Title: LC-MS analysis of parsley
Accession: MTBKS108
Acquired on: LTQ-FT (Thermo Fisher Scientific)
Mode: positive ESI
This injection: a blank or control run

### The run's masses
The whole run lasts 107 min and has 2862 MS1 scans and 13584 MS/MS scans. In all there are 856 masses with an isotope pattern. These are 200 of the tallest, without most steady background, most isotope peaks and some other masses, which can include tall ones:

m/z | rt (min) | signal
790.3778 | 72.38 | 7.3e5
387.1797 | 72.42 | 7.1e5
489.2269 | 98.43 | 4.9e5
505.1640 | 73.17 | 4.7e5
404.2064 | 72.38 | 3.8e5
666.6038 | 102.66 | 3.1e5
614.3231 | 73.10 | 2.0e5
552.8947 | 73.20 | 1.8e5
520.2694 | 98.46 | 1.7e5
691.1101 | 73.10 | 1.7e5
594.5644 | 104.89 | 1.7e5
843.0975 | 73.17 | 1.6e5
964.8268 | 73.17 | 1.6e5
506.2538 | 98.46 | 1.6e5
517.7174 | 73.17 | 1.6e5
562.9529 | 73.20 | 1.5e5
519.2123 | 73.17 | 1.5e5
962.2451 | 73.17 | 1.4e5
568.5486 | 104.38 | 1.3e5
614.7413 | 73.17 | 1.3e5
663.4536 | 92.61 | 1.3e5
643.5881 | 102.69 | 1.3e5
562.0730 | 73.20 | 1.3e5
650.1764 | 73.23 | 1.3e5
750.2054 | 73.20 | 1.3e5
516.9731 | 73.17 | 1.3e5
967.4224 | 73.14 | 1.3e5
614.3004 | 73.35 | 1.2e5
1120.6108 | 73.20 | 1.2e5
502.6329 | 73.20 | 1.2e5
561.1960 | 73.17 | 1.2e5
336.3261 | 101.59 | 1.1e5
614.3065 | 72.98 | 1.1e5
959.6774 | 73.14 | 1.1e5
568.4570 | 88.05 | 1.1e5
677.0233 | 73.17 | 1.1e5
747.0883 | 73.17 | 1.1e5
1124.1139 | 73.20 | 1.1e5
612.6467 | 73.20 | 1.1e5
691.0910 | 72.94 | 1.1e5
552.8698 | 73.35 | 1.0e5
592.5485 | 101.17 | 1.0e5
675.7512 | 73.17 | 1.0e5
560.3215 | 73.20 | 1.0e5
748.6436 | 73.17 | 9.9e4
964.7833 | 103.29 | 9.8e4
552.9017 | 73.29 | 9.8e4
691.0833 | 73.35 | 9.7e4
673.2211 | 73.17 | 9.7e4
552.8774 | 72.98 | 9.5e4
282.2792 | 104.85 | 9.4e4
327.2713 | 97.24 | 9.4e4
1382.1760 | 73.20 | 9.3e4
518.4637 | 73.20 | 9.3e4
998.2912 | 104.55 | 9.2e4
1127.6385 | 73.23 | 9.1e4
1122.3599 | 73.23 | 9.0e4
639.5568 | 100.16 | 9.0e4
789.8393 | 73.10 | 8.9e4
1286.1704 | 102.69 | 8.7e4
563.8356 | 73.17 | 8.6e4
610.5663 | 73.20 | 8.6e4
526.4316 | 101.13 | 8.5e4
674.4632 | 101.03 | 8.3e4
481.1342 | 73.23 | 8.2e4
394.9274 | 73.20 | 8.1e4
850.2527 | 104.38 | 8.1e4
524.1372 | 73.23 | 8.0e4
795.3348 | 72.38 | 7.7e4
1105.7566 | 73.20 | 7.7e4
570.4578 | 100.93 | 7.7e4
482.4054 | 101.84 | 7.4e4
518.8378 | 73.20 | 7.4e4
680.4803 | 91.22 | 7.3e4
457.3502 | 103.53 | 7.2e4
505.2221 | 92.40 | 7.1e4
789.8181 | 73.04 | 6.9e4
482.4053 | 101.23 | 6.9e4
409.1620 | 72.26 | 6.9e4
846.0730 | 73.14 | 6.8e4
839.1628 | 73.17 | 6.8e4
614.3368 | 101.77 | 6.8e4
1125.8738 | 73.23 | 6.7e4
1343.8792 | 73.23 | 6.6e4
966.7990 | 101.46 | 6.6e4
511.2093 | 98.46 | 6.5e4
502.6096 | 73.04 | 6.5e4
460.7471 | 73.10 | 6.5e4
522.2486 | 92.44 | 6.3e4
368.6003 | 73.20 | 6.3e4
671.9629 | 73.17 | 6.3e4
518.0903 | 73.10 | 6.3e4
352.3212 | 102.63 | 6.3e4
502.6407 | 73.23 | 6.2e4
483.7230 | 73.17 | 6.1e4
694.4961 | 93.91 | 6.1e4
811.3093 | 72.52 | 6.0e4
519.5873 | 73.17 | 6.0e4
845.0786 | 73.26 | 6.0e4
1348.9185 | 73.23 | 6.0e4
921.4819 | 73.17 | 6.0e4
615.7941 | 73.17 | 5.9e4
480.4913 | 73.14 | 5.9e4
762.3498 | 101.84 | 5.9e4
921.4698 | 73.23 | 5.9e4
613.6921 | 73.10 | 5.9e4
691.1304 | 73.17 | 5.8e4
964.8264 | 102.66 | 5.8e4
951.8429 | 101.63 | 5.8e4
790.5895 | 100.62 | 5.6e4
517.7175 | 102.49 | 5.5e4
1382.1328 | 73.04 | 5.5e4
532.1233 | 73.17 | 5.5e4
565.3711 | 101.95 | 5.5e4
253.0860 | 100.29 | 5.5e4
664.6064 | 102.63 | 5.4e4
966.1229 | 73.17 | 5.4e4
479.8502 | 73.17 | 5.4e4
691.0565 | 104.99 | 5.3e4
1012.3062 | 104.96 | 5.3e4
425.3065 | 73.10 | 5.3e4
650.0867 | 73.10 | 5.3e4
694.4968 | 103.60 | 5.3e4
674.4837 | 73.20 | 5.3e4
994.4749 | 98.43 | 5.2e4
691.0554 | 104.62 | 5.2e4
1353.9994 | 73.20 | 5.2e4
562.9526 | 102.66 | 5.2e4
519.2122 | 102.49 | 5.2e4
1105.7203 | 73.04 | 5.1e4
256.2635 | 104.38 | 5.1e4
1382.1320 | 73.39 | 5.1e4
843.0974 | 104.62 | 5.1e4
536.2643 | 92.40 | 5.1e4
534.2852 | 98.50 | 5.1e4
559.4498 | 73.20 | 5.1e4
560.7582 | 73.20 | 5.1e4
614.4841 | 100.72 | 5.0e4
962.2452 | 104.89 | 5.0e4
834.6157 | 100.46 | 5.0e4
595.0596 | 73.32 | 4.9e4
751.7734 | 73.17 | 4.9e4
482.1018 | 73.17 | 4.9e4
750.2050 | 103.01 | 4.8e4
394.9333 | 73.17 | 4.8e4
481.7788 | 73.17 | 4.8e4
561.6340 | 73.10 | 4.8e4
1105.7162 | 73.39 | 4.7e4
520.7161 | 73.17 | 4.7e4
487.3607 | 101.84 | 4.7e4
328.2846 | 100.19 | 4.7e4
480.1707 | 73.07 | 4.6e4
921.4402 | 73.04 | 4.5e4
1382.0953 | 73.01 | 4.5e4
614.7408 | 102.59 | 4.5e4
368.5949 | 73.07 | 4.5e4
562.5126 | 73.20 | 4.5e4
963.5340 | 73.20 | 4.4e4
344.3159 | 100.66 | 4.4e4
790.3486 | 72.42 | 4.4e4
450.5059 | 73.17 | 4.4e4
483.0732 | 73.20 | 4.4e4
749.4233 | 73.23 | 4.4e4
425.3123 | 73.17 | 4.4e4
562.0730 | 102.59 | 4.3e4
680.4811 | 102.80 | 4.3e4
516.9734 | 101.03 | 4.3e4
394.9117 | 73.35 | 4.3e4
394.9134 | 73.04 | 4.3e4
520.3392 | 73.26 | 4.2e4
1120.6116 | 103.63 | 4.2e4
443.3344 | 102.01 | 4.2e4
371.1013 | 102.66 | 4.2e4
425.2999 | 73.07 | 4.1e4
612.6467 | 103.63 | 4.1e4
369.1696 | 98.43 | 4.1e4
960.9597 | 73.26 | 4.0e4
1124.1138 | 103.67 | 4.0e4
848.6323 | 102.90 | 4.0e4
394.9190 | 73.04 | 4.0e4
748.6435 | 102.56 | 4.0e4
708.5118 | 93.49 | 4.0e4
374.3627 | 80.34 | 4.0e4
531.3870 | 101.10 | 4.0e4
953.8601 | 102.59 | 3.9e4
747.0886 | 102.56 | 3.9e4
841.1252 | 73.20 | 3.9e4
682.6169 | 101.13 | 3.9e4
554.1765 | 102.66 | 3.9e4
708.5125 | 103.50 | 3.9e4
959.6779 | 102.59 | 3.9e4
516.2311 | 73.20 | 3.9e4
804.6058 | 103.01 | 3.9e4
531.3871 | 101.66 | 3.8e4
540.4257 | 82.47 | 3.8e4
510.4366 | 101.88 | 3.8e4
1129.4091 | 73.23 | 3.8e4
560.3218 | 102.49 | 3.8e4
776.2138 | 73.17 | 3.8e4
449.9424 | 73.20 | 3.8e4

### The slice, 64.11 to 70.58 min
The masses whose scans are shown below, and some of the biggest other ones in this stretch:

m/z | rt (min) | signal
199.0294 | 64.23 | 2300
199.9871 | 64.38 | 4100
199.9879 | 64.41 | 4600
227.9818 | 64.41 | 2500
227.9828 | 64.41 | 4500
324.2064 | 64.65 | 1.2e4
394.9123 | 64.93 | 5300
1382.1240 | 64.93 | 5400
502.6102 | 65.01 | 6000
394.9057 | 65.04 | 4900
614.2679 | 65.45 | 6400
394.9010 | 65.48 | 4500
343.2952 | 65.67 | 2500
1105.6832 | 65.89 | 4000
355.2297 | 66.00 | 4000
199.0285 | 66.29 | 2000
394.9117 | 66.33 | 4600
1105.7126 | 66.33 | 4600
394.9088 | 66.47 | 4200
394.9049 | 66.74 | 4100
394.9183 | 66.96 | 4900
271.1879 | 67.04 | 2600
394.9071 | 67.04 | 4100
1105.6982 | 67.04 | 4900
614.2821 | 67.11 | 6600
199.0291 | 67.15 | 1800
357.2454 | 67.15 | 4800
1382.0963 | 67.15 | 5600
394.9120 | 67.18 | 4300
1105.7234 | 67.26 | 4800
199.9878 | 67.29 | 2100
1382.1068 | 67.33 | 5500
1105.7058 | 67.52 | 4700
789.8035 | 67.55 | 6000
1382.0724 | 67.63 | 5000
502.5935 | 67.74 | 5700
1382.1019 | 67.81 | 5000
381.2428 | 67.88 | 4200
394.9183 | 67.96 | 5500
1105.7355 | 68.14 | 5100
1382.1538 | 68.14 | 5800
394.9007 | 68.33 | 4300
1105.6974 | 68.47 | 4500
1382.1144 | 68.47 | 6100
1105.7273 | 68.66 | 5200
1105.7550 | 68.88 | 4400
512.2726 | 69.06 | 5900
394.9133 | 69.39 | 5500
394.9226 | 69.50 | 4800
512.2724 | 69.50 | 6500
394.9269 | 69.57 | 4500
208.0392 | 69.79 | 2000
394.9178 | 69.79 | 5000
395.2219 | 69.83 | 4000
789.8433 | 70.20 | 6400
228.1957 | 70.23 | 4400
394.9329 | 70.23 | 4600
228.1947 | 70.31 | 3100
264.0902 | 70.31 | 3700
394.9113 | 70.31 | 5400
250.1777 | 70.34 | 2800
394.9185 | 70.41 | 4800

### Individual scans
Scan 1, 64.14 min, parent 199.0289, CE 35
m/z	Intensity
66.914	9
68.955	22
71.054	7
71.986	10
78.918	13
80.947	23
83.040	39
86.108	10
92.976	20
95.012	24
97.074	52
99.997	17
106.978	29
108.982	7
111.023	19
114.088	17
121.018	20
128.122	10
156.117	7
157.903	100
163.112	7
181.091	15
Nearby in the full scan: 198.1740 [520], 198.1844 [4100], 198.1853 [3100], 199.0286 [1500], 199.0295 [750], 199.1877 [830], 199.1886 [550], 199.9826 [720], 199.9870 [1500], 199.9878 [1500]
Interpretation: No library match. No confident formula. The spectrum may be mixed.

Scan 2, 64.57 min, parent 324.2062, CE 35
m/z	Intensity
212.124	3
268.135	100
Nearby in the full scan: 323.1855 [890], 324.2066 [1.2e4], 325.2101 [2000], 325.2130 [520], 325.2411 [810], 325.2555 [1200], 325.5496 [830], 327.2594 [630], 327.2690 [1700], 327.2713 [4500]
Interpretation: Best ion formula, uncertain: C20H26N3O+. A better scan would help confirm this. Much of the strong signal is not assigned to this ion.

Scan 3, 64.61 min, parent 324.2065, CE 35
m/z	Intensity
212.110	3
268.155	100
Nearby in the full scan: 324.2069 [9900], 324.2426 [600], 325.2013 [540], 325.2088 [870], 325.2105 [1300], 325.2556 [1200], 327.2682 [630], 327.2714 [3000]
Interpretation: Best ion formula, uncertain: C20H26N3O+. A better scan would help confirm this.

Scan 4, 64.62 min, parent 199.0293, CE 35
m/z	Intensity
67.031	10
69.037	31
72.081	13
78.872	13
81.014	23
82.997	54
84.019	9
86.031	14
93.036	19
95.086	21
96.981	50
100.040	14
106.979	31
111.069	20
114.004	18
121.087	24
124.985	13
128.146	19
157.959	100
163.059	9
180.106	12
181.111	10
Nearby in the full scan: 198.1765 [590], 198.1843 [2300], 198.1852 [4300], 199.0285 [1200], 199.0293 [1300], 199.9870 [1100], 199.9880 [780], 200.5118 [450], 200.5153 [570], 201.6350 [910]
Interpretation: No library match. No confident formula.

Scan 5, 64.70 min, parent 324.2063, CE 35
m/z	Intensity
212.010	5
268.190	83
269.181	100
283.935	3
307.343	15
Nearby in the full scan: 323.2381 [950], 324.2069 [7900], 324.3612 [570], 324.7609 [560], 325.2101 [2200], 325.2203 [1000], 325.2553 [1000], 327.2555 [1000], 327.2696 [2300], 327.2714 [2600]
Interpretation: Best ion formula, uncertain: C20H26N3O+. A better scan would help confirm this. Much of the strong signal is not assigned to this ion.

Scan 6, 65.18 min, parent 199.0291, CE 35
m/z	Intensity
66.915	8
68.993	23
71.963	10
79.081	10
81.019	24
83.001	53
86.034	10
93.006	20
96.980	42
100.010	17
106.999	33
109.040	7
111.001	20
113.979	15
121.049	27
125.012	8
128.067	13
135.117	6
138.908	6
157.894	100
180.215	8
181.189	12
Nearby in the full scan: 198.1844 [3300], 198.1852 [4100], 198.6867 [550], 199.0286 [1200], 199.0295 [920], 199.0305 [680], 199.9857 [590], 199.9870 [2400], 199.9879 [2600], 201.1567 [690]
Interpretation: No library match. No confident formula. Fragments with one fitting formula: 109.040 C5H5N2O+. The spectrum may be mixed.

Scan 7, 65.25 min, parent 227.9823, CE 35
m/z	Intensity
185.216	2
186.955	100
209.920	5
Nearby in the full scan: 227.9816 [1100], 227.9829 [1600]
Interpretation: Likely inorganic or metal-containing ion.

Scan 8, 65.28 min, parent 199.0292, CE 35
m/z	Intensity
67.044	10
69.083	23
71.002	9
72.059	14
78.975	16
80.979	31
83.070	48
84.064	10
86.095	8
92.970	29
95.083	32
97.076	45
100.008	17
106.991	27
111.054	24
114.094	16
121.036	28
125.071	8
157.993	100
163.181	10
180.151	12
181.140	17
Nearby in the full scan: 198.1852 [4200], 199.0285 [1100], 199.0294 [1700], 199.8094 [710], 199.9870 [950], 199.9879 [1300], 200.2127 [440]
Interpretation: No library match. No confident formula. The spectrum may be mixed.

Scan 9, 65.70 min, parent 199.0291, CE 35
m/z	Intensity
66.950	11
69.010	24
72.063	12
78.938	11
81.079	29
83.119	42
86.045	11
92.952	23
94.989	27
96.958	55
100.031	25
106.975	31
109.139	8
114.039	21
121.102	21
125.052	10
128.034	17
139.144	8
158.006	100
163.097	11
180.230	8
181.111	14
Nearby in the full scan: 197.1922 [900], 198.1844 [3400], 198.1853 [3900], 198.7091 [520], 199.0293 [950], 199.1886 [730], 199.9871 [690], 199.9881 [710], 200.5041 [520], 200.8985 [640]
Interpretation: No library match. No confident formula. Fragments with one fitting formula: 128.034 C5H6NO3+. The spectrum may be mixed.

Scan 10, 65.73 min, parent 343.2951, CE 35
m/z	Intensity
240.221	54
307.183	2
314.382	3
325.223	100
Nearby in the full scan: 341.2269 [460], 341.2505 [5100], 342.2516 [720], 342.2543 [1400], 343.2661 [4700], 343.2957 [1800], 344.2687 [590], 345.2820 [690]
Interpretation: Best ion formula, uncertain: C19H39N2O3+. A better scan would help confirm this. Much of the strong signal is not assigned to this ion. The spectrum may be mixed.

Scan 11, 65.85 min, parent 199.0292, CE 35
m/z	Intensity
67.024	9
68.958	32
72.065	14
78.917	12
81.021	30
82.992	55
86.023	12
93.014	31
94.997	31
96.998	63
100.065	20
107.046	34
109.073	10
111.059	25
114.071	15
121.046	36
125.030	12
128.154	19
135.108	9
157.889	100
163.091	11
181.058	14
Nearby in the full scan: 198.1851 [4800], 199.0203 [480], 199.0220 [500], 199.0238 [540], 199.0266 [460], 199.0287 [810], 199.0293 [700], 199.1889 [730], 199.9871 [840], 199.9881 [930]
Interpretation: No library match. No confident formula. The spectrum may be mixed.

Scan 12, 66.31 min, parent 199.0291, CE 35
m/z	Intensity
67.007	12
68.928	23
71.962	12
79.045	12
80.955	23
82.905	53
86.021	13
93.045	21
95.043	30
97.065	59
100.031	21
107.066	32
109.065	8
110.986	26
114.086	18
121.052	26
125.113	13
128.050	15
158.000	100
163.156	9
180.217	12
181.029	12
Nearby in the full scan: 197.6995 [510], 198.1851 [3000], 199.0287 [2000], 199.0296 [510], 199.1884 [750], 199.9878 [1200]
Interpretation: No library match. No confident formula. Fragments with one fitting formula: 93.045 C5H5N2+.

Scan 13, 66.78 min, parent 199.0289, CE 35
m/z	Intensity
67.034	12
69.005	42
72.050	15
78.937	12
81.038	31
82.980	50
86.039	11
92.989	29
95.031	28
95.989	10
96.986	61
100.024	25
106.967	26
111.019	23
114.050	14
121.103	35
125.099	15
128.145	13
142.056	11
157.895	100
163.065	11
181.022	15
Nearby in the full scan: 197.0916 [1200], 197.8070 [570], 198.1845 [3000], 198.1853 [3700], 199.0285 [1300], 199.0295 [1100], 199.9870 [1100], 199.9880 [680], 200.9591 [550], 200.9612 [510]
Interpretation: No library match. No confident formula. Fragments with one fitting formula: 111.019 C4H3N2O2+.

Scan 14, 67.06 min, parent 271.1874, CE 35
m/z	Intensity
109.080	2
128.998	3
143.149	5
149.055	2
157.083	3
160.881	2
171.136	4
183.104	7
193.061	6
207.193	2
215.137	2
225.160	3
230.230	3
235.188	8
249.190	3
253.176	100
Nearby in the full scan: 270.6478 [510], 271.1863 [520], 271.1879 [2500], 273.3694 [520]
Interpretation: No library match. No confident formula. Mass differences fit H2O to 253.176.

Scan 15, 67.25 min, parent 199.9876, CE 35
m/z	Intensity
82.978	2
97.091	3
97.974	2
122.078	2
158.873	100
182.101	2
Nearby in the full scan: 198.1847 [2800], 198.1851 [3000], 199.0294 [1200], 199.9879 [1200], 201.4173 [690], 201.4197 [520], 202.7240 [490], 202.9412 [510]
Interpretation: Likely inorganic or metal-containing ion.

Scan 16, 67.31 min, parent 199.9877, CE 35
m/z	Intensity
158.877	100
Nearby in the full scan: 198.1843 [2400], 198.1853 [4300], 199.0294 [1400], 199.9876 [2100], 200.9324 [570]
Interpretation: Likely inorganic or metal-containing ion.

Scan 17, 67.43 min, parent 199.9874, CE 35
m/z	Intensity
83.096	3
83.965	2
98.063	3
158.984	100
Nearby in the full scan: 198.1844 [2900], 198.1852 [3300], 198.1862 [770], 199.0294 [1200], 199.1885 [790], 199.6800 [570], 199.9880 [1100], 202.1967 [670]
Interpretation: Likely inorganic or metal-containing ion. A better scan would help confirm this. The spectrum may be mixed.

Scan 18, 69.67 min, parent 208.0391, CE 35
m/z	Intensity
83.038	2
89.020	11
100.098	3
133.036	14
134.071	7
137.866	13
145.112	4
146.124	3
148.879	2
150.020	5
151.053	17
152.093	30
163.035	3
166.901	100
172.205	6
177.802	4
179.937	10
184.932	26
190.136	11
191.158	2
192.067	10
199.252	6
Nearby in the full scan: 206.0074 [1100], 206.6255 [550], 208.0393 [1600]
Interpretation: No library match. No confident formula.

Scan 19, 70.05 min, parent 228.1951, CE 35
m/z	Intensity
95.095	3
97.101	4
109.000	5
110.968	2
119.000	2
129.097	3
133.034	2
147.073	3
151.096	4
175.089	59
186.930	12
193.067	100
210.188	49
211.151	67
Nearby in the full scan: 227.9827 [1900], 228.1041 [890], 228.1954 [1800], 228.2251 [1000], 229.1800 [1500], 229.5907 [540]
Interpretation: Best ion formula, uncertain: C13H26NO2+. A better scan would help confirm this. Much of the strong signal is not assigned to this ion. The spectrum may be mixed.

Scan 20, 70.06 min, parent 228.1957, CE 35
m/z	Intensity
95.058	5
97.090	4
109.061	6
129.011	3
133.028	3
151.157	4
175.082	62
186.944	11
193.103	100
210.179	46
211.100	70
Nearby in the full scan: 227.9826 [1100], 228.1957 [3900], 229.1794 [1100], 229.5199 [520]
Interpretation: Best ion formula, uncertain: C13H26NO2+. A better scan would help confirm this. Much of the strong signal is not assigned to this ion.

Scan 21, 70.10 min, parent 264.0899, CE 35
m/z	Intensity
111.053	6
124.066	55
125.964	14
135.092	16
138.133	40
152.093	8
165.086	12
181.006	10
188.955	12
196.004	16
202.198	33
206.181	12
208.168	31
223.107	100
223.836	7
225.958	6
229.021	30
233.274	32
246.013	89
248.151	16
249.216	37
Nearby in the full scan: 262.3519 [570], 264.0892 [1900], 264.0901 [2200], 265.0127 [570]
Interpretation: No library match. No confident formula. Fragments with one fitting formula: 152.093 C6H10N5+, 135.092 C8H11N2+.

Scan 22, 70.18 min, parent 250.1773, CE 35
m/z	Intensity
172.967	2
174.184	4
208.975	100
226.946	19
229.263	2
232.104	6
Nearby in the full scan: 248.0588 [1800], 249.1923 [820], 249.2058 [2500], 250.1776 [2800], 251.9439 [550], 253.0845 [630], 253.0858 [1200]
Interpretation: Best ion formula, uncertain: C13H25NNaO2+. Another ion of the same compound would help confirm this. Much of the strong signal is not assigned to this ion.

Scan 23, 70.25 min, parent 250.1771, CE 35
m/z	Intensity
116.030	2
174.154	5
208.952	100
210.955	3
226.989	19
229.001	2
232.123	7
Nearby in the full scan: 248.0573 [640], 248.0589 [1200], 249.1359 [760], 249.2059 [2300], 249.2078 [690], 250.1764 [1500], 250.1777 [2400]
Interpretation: Best ion formula, uncertain: C13H25NNaO2+. Another ion of the same compound would help confirm this. Much of the strong signal is not assigned to this ion.

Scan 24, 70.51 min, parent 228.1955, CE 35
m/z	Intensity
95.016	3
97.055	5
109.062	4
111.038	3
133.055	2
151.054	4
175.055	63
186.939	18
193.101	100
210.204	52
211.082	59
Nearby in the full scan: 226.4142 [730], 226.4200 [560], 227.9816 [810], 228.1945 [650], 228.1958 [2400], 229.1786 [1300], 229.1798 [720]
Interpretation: Best ion formula, uncertain: C13H26NO2+. Much of the strong signal is not assigned to this ion.

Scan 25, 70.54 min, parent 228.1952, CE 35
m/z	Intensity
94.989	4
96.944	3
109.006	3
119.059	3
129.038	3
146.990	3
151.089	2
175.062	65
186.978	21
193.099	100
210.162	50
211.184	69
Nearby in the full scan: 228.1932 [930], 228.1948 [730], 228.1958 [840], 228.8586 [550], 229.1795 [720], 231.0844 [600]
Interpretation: Best ion formula, uncertain: C13H26NO2+. Much of the strong signal is not assigned to this ion. The spectrum may be mixed.

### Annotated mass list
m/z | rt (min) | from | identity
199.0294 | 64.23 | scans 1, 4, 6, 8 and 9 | not assigned
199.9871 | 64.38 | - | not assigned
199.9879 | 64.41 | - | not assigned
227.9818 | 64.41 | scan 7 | probably an inorganic or metal-containing ion
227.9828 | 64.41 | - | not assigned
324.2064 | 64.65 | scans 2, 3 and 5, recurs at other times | tentatively C20H26N3O+ (the spectrum may be mixed) (perhaps background, or a peak's tail)
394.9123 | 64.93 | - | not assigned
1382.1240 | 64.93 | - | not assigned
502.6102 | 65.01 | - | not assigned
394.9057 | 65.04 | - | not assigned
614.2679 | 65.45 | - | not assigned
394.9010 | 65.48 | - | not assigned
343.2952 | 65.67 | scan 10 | tentatively C19H39N2O3+ (the spectrum may be mixed)
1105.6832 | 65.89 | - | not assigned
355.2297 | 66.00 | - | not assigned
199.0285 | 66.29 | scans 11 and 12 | not assigned
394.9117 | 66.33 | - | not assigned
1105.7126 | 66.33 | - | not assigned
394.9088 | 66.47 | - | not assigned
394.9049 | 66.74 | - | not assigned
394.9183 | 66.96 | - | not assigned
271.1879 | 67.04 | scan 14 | not assigned
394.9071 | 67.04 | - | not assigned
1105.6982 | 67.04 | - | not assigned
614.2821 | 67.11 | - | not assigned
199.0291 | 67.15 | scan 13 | not assigned
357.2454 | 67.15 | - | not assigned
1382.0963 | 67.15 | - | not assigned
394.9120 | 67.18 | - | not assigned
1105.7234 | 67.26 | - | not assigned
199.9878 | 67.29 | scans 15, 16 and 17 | probably an inorganic or metal-containing ion
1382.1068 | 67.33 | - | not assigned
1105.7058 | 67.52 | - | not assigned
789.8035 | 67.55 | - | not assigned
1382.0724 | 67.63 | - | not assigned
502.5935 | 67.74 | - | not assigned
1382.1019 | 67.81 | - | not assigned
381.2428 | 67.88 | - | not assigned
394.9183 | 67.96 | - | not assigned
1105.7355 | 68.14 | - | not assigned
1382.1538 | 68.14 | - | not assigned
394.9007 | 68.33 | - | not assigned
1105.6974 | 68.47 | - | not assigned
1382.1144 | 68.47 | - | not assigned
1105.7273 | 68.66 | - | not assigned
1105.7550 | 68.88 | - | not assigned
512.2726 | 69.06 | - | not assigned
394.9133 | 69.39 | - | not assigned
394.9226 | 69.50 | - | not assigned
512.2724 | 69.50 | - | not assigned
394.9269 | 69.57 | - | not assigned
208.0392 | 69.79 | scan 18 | not assigned
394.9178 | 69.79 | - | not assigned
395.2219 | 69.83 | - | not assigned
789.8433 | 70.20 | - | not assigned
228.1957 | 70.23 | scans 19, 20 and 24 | tentatively C13H26NO2+ (the spectrum may be mixed)
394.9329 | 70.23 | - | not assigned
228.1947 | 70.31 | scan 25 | tentatively C13H26NO2+ (the spectrum may be mixed)
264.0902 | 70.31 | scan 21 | not assigned
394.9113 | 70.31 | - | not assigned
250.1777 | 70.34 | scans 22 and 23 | tentatively C13H25NNaO2+ (the spectrum may be mixed)
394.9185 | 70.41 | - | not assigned